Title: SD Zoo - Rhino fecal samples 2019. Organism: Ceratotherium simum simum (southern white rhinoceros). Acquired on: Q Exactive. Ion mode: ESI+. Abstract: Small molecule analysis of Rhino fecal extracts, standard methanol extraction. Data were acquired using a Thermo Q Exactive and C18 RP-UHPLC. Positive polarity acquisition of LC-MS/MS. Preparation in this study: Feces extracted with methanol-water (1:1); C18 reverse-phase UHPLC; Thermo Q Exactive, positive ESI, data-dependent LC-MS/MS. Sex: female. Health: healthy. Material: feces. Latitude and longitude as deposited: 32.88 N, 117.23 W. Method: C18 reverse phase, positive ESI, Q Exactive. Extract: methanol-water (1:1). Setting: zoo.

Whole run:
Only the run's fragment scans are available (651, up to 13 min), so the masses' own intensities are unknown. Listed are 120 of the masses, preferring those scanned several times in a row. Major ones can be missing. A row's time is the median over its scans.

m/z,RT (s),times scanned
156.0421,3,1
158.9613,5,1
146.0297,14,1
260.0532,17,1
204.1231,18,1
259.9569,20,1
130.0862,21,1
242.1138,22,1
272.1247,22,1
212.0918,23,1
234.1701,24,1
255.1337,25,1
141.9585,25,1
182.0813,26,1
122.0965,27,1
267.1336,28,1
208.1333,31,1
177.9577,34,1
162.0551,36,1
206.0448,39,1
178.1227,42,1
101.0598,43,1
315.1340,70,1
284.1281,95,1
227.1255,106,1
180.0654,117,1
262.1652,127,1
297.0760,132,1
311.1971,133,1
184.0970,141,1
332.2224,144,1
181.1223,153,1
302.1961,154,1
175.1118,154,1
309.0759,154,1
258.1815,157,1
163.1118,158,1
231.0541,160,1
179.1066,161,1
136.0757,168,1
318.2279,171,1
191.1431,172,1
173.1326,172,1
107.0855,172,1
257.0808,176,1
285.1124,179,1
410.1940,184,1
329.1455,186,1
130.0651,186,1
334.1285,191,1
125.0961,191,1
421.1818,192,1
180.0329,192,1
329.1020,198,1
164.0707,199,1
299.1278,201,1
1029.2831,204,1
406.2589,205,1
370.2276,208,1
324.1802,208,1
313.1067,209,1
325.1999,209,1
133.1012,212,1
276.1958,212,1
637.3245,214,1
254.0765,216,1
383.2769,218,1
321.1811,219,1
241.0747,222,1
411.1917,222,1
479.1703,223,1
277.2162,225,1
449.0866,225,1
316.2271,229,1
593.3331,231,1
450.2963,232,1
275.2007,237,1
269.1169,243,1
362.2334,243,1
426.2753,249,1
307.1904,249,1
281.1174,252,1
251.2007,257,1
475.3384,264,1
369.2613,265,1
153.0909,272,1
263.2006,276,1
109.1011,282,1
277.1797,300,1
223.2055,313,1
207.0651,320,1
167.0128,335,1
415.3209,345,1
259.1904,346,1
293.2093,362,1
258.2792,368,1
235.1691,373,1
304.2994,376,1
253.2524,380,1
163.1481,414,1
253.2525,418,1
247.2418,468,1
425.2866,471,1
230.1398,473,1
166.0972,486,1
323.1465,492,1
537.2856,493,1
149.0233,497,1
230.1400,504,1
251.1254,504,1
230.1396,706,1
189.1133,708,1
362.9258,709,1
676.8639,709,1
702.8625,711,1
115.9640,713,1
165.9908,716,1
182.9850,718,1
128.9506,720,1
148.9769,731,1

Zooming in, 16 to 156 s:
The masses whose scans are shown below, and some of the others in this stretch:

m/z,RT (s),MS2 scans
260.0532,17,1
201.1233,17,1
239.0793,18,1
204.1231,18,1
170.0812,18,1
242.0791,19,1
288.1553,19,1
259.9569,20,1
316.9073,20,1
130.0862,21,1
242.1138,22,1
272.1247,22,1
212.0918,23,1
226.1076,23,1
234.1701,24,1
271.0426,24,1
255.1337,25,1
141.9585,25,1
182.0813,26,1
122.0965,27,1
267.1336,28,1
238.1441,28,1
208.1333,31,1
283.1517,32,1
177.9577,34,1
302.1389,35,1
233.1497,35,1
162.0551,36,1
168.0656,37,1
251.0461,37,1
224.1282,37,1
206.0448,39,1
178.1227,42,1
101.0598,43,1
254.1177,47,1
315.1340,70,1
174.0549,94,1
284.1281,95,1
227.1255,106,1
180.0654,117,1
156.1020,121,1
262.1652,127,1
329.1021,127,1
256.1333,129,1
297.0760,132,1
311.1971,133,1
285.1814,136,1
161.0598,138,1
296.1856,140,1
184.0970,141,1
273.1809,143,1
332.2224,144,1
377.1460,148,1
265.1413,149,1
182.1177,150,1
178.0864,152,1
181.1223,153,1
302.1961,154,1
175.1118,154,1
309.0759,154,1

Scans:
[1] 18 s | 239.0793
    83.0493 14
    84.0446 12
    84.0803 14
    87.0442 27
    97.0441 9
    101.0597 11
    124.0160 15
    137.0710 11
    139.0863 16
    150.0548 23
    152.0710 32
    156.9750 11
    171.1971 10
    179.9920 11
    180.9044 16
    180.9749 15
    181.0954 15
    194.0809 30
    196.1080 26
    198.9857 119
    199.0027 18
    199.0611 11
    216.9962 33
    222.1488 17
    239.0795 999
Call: The ion is C9H16KN2O3+. Another ion of the same compound would help confirm this.

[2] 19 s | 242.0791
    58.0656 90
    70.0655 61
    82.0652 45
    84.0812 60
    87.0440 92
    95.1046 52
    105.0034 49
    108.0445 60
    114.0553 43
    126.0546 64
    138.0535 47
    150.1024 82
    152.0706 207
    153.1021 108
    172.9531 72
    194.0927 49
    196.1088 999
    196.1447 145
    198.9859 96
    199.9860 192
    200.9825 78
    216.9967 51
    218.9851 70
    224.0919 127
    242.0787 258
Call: The ion is C9H17KNO4+. Another ion of the same compound would help confirm this.

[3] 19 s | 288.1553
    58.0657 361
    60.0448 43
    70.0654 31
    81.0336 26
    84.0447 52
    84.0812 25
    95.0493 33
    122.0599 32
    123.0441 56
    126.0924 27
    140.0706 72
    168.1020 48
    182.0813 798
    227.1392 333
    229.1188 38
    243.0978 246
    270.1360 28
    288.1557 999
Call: Best ion formula, uncertain: C12H22N3O5+.
Assigned peaks: 288.1557 C12H22N3O5+ precursor; 243.0978 C10H15N2O5+ (loss of C2H7N); 229.1188 C10H17N2O4+ (loss of C2H5NO); 227.1392 C11H19N2O3+ (loss of CH3NO2); 182.0813 C9H12NO3+ (loss of C3H10N2O2); 168.1020 C9H14NO2+ (loss of C3H8N2O3); 140.0706 C7H10NO2+ (loss of C5H12N2O3); 123.0441 C7H7O2+ (loss of C5H15N3O3); 122.0599 C7H8NO+ (loss of C5H14N2O4); 95.0493 C6H7O+ (loss of C6H15N3O4); 84.0447 C4H6NO+; 60.0448 C2H6NO+; 58.0657 C3H8N+

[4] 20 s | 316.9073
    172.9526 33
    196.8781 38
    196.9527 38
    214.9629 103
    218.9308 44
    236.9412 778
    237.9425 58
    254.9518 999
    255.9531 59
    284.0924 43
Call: Likely inorganic or metal-containing ion.

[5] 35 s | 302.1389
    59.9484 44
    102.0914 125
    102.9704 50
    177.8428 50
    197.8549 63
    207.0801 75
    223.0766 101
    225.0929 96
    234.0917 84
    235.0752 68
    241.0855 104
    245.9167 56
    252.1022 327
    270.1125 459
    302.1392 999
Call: Ion C17H20NO4+, likely [M+H]+ of C17H19NO4; structure open.
Assigned peaks: 302.1392 C17H20NO4+ precursor; 270.1125 C16H16NO3+ (loss of CH4O); 252.1022 C16H14NO2+; 241.0855 C15H13O3+ (loss of C2H7NO); 235.0752 C16H11O2+; 234.0917 C16H12NO+; 207.0801 C15H11O+; 102.0914 C5H12NO+
Candidates for C17H19NO4 [M+H]+, with the chance of each: Crinamine, COC1C=CC23c4cc5c(cc4CN(CC2O)C3C1)OCO5, p=39%; COC12C3=CC(O)CC1c1cc4c(cc1CN2CC3)OCO4, p=13%; COC1c2cc3c(cc2C24C=CC(O)CC2N1CC4)OCO3, p=6%; something else, p=42%

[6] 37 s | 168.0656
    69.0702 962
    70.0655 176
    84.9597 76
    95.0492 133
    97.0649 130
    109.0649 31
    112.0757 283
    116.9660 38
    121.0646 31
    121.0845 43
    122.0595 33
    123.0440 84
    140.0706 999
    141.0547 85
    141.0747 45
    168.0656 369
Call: The ion is C8H10NO3+.
Assigned peaks: 168.0656 C8H10NO3+ precursor; 141.0547 C7H9O3+ (loss of HCN); 140.0706 C7H10NO2+ (loss of CO); 123.0440 C7H7O2+ (loss of CH3NO); 112.0757 C6H10NO+ (loss of C2O2); 97.0649 C6H9O+ (loss of C2HNO2); 95.0492 C6H7O+ (loss of C2H3NO2); 70.0655 C4H8N+ (loss of C4H2O3); 69.0702 C5H9+ (loss of C3HNO3)

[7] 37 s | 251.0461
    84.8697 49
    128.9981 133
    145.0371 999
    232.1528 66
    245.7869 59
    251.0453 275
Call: The ion is C9H12N2NaO3S+.
Assigned peaks: 251.0453 C9H12N2NaO3S+ precursor; 145.0371 C6H6N2NaO+ (loss of C3H6O2S); 128.9981 C3H6NaO2S+ (loss of C6H6N2O)

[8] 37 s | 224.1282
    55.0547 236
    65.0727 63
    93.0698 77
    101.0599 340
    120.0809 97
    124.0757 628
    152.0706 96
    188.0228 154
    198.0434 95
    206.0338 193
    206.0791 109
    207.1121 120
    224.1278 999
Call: The ion is C12H18NO3+.
Assigned peaks: 224.1278 C12H18NO3+ precursor; 152.0706 C8H10NO2+ (loss of C4H8O); 124.0757 C7H10NO+ (loss of C5H8O2); 120.0809 C8H10N+ (loss of C4H8O3); 101.0599 C5H9O2+ (loss of C7H9NO); 93.0698 C7H9+ (loss of C5H9NO3); 55.0547 C4H7+ (loss of C8H11NO3)

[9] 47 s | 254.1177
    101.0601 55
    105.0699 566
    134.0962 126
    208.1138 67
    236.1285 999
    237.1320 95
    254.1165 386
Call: Small ions: 134.0962 C9H12N+, 105.0699 C8H9+, 101.0601 C5H9O2+.

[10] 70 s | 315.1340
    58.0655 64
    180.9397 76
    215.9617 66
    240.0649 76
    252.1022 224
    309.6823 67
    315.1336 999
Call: Best ion formula, uncertain: C17H19N2O4+.
Assigned peaks: 315.1336 C17H19N2O4+ precursor; 252.1022 C16H14NO2+ (loss of CH5NO2); 240.0649 C14H10NO3+ (loss of C3H9NO); 58.0655 C3H8N+

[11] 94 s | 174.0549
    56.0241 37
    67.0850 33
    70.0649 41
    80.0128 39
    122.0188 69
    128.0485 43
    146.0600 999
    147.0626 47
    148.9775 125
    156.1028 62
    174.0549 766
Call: Ion C10H8NO2+, likely [M+H]+ of C10H7NO2; structure open.
Assigned peaks: 174.0549 C10H8NO2+ precursor; 146.0600 C9H8NO+ (loss of CO)
Candidates for C10H7NO2 [M+H]+, with the chance of each: 2-quinolinecarboxylic acid, O=C(O)c1ccc2ccccc2n1, p=26%; something else, p=74%

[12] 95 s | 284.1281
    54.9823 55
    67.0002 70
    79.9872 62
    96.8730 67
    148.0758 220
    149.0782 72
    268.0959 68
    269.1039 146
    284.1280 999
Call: The ion is C17H18NO3+.

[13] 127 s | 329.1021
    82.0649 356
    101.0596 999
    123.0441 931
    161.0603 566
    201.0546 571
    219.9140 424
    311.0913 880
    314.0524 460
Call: Best ion formula, uncertain: C18H17O6+.
Assigned peaks: 311.0913 C18H15O5+ (loss of H2O); 201.0546 C12H9O3+ (loss of C6H8O3); 161.0603 C10H9O2+ (loss of C8H8O4); 123.0441 C7H7O2+; 101.0596 C5H9O2+
Candidates for C18H16O6 [M+H]+, with the chance of each: Americanin D, O=CC=Cc1cc(O)c2c(c1)C(CO)C(c1ccc(O)c(O)c1)O2, p=14%; something else, p=86%

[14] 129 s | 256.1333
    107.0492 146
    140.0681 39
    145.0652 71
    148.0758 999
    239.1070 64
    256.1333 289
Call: Tentatively Oc1cccc(CC2NCCc3cc(O)ccc32)c1 or a related isomer (C16H17NO2, [M+H]+). Class: Isoquinolines and derivatives.
Assigned peaks: 256.1333 C16H18NO2+ precursor; 239.1070 C16H15O2+ (loss of NH3); 148.0758 C9H10NO+ (loss of C7H8O); 145.0652 C10H9O+ (loss of C6H9NO); 107.0492 C7H7O+ (loss of C9H11NO)
Candidates for C16H17NO2 [M+H]+, with the chance of each: Oc1cccc(CC2NCCc3cc(O)ccc32)c1, p=15%; Oc1cccc(CC2NCCc3ccc(O)cc32)c1 (in silico), p=6%; something else, p=79%

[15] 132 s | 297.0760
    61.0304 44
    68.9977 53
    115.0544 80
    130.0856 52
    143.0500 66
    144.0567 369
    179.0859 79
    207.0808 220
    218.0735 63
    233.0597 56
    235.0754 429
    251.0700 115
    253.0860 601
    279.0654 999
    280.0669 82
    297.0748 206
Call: Ion C17H13O5+, likely [M+H]+ of C17H12O5; structure open. Class: Naphthalenes.
Assigned peaks: 297.0748 C17H13O5+ precursor; 279.0654 C17H11O4+ (loss of H2O); 253.0860 C16H13O3+ (loss of CO2); 251.0700 C16H11O3+ (loss of CH2O2); 235.0754 C16H11O2+ (loss of CH2O3); 233.0597 C16H9O2+ (loss of CH2O2 + H2O); 207.0808 C15H11O+ (loss of C2H2O4); 179.0859 C14H11+ (loss of C3H2O5); 144.0567 C10H8O+•; 143.0500 C10H7O+ (loss of C7H6O4); 115.0544 C9H7+ (loss of C8H6O5); 68.9977 C3HO2+

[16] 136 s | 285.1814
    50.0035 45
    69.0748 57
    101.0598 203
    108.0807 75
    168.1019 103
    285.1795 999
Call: Small ions: 108.0807 C7H10N+, 101.0598 C5H9O2+. Ranked ion formulas (unconfirmed): C14H25N2O4+, score 0.10.

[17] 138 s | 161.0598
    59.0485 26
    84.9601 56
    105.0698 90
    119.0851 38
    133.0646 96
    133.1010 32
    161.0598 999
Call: The ion is C10H9O2+.
Assigned peaks: 161.0598 C10H9O2+ precursor; 133.0646 C9H9O+ (loss of CO); 105.0698 C8H9+ (loss of C2O2)

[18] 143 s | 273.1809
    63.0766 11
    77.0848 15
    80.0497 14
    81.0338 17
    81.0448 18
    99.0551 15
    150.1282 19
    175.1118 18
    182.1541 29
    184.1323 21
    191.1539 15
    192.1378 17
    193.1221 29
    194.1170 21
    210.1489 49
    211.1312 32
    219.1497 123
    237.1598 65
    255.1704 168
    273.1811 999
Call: Ion C13H25N2O4+, likely [M+H]+ of C13H24N2O4; structure open.
Assigned peaks: 273.1811 C13H25N2O4+ precursor; 255.1704 C13H23N2O3+ (loss of H2O); 237.1598 C13H21N2O2+ (loss of 2 H2O); 219.1497 C13H19N2O+ (loss of 3 H2O); 210.1489 C12H20NO2+ (loss of CH5NO2); 194.1170 C11H16NO2+; 193.1221 C12H17O2+; 192.1378 C12H18NO+; 191.1539 C12H19N2+; 182.1541 C11H20NO+ (loss of C2H5NO3); 175.1118 C12H15O+; 150.1282 C10H16N+ (loss of C3H9NO4); 99.0551 C4H7N2O+ (loss of C9H18O3); 81.0448 C4H5N2+ (loss of C9H20O4); 81.0338 C5H5O+ (loss of C8H20N2O3); 80.0497 C5H6N+ (loss of C8H19NO4)

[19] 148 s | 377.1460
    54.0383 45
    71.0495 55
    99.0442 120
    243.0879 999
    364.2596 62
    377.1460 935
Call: Likely Riboflavin, Cc1cc2nc3c(=O)[nH]c(=O)nc-3n(CC(O)C(O)C(O)CO)c2cc1C or a close isomer (C17H20N4O6, [M+H]+). Class: Pteridines and derivatives.
Assigned peaks: 377.1460 C17H21N4O6+ precursor; 243.0879 C12H11N4O2+ (loss of C5H10O4); 99.0442 C5H7O2+; 71.0495 C4H7O+
Candidates for C17H20N4O6 [M+H]+, with the chance of each: Riboflavin, Cc1cc2nc3c(=O)[nH]c(=O)nc-3n(CC(O)C(O)C(O)CO)c2cc1C, p=48%; Cc1ccc2c(nc3c(=O)[nH]c(=O)nc-3n2CC(O)C(O)C(O)CO)c1C, p=22%; Cc1ccc2nc3c(=O)[nH]c(=O)nc-3n(CC(O)C(O)C(O)CO)c2c1C, p=4%; something else, p=26%

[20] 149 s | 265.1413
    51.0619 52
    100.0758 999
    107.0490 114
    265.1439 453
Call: Best ion formula, uncertain: C13H22NaO4+. Another ion of the same compound would help confirm this. Much of the strong signal is not assigned to this ion.

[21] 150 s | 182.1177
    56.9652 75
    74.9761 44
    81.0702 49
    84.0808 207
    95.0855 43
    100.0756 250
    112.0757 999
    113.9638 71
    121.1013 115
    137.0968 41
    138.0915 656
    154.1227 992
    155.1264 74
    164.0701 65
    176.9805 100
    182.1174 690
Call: The ion is C10H16NO2+.
Assigned peaks: 182.1174 C10H16NO2+ precursor; 154.1227 C9H16NO+ (loss of CO); 138.0915 C8H12NO+ (loss of C2H4O); 137.0968 C9H13O+ (loss of CH3NO); 121.1013 C9H13+ (loss of CH3NO2); 112.0757 C6H10NO+ (loss of C4H6O); 100.0756 C5H10NO+ (loss of C5H6O); 95.0855 C7H11+ (loss of C3H5NO2); 84.0808 C5H10N+ (loss of C5H6O2); 81.0702 C6H9+ (loss of C4H7NO2)
Candidates for C10H17NO3 [M+H-H2O]+, with the chance of each: 5-(2-oxopiperidin-1-yl)pentanoic acid, O=C(O)CCCCN1CCCCC1=O, p=44%; something else, p=56%

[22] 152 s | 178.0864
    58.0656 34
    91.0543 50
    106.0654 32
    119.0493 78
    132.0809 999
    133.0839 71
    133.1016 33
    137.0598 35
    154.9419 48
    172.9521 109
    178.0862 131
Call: Ion C10H12NO2+, likely [M+H]+ of C10H11NO2; structure open.
Assigned peaks: 178.0862 C10H12NO2+ precursor; 132.0809 C9H10N+ (loss of CH2O2); 119.0493 C8H7O+ (loss of C2H5NO); 91.0543 C7H7+ (loss of C3H5NO2)
Candidates for C10H11NO2 [M+H]+, with the chance of each: 1,2,3,4-Tetrahydroisoquinoline-3-carboxylic acid, O=C(O)C1Cc2ccccc2CN1, p=11%; O=C(O)C1NCCc2ccccc21, p=3%; something else, p=86%

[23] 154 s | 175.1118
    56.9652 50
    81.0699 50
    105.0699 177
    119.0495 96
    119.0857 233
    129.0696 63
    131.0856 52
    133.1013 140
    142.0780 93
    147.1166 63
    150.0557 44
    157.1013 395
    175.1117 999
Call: The ion is C12H15O+.
Assigned peaks: 175.1117 C12H15O+ precursor; 157.1013 C12H13+ (loss of H2O); 147.1166 C11H15+ (loss of CO); 142.0780 C11H10+•; 133.1013 C10H13+ (loss of C2H2O); 131.0856 C10H11+ (loss of C2H4O); 129.0696 C10H9+ (loss of C2H6O); 119.0857 C9H11+ (loss of C3H4O); 119.0495 C8H7O+ (loss of C4H8); 105.0699 C8H9+ (loss of C4H6O); 81.0699 C6H9+ (loss of C6H6O)

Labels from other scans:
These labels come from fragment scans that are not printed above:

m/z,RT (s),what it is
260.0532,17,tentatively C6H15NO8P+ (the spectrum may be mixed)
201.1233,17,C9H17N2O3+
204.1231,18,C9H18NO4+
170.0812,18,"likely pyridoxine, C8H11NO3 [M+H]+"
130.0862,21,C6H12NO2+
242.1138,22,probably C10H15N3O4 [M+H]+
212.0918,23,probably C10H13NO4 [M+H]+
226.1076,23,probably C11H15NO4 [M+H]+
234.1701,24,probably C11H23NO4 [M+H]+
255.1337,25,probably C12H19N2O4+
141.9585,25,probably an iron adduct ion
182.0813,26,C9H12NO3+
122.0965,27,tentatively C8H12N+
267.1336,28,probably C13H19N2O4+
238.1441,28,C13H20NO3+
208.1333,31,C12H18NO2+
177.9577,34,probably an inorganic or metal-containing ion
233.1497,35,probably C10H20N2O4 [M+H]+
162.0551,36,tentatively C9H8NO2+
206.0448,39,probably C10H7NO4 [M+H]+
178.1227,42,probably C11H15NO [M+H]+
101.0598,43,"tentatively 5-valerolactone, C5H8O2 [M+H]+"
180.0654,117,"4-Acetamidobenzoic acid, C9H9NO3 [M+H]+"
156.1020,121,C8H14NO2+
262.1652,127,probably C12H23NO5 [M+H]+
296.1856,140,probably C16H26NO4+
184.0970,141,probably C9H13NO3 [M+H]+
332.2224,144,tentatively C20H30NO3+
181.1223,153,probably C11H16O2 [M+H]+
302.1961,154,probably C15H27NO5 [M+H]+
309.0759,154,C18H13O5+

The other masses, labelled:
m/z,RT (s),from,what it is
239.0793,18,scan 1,probably C9H16KN2O3+
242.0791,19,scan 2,probably C9H17KNO4+
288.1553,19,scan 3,tentatively C12H22N3O5+
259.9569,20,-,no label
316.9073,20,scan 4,probably an inorganic or metal-containing ion
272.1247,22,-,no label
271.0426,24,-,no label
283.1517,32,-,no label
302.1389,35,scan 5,probably C17H19NO4 [M+H]+
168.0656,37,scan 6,C8H10NO3+
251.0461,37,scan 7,C9H12N2NaO3S+
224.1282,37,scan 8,C12H18NO3+
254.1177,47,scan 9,no label
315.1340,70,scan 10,tentatively C17H19N2O4+
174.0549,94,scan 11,probably C10H7NO2 [M+H]+
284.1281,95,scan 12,probably C17H18NO3+
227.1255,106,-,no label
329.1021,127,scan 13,tentatively C18H17O6+
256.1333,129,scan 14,"tentatively Oc1cccc(CC2NCCc3cc(O)ccc32)c1 or an isomer, C16H17NO2 [M+H]+"
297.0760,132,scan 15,probably C17H12O5 [M+H]+
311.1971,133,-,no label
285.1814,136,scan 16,no label
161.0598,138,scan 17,C10H9O2+
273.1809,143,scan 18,probably C13H24N2O4 [M+H]+
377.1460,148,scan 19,"likely Riboflavin or an isomer, C17H20N4O6 [M+H]+"
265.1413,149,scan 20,tentatively C13H22NaO4+ (the spectrum may be mixed)
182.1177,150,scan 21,C10H16NO2+
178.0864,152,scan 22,probably C10H11NO2 [M+H]+
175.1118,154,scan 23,C12H15O+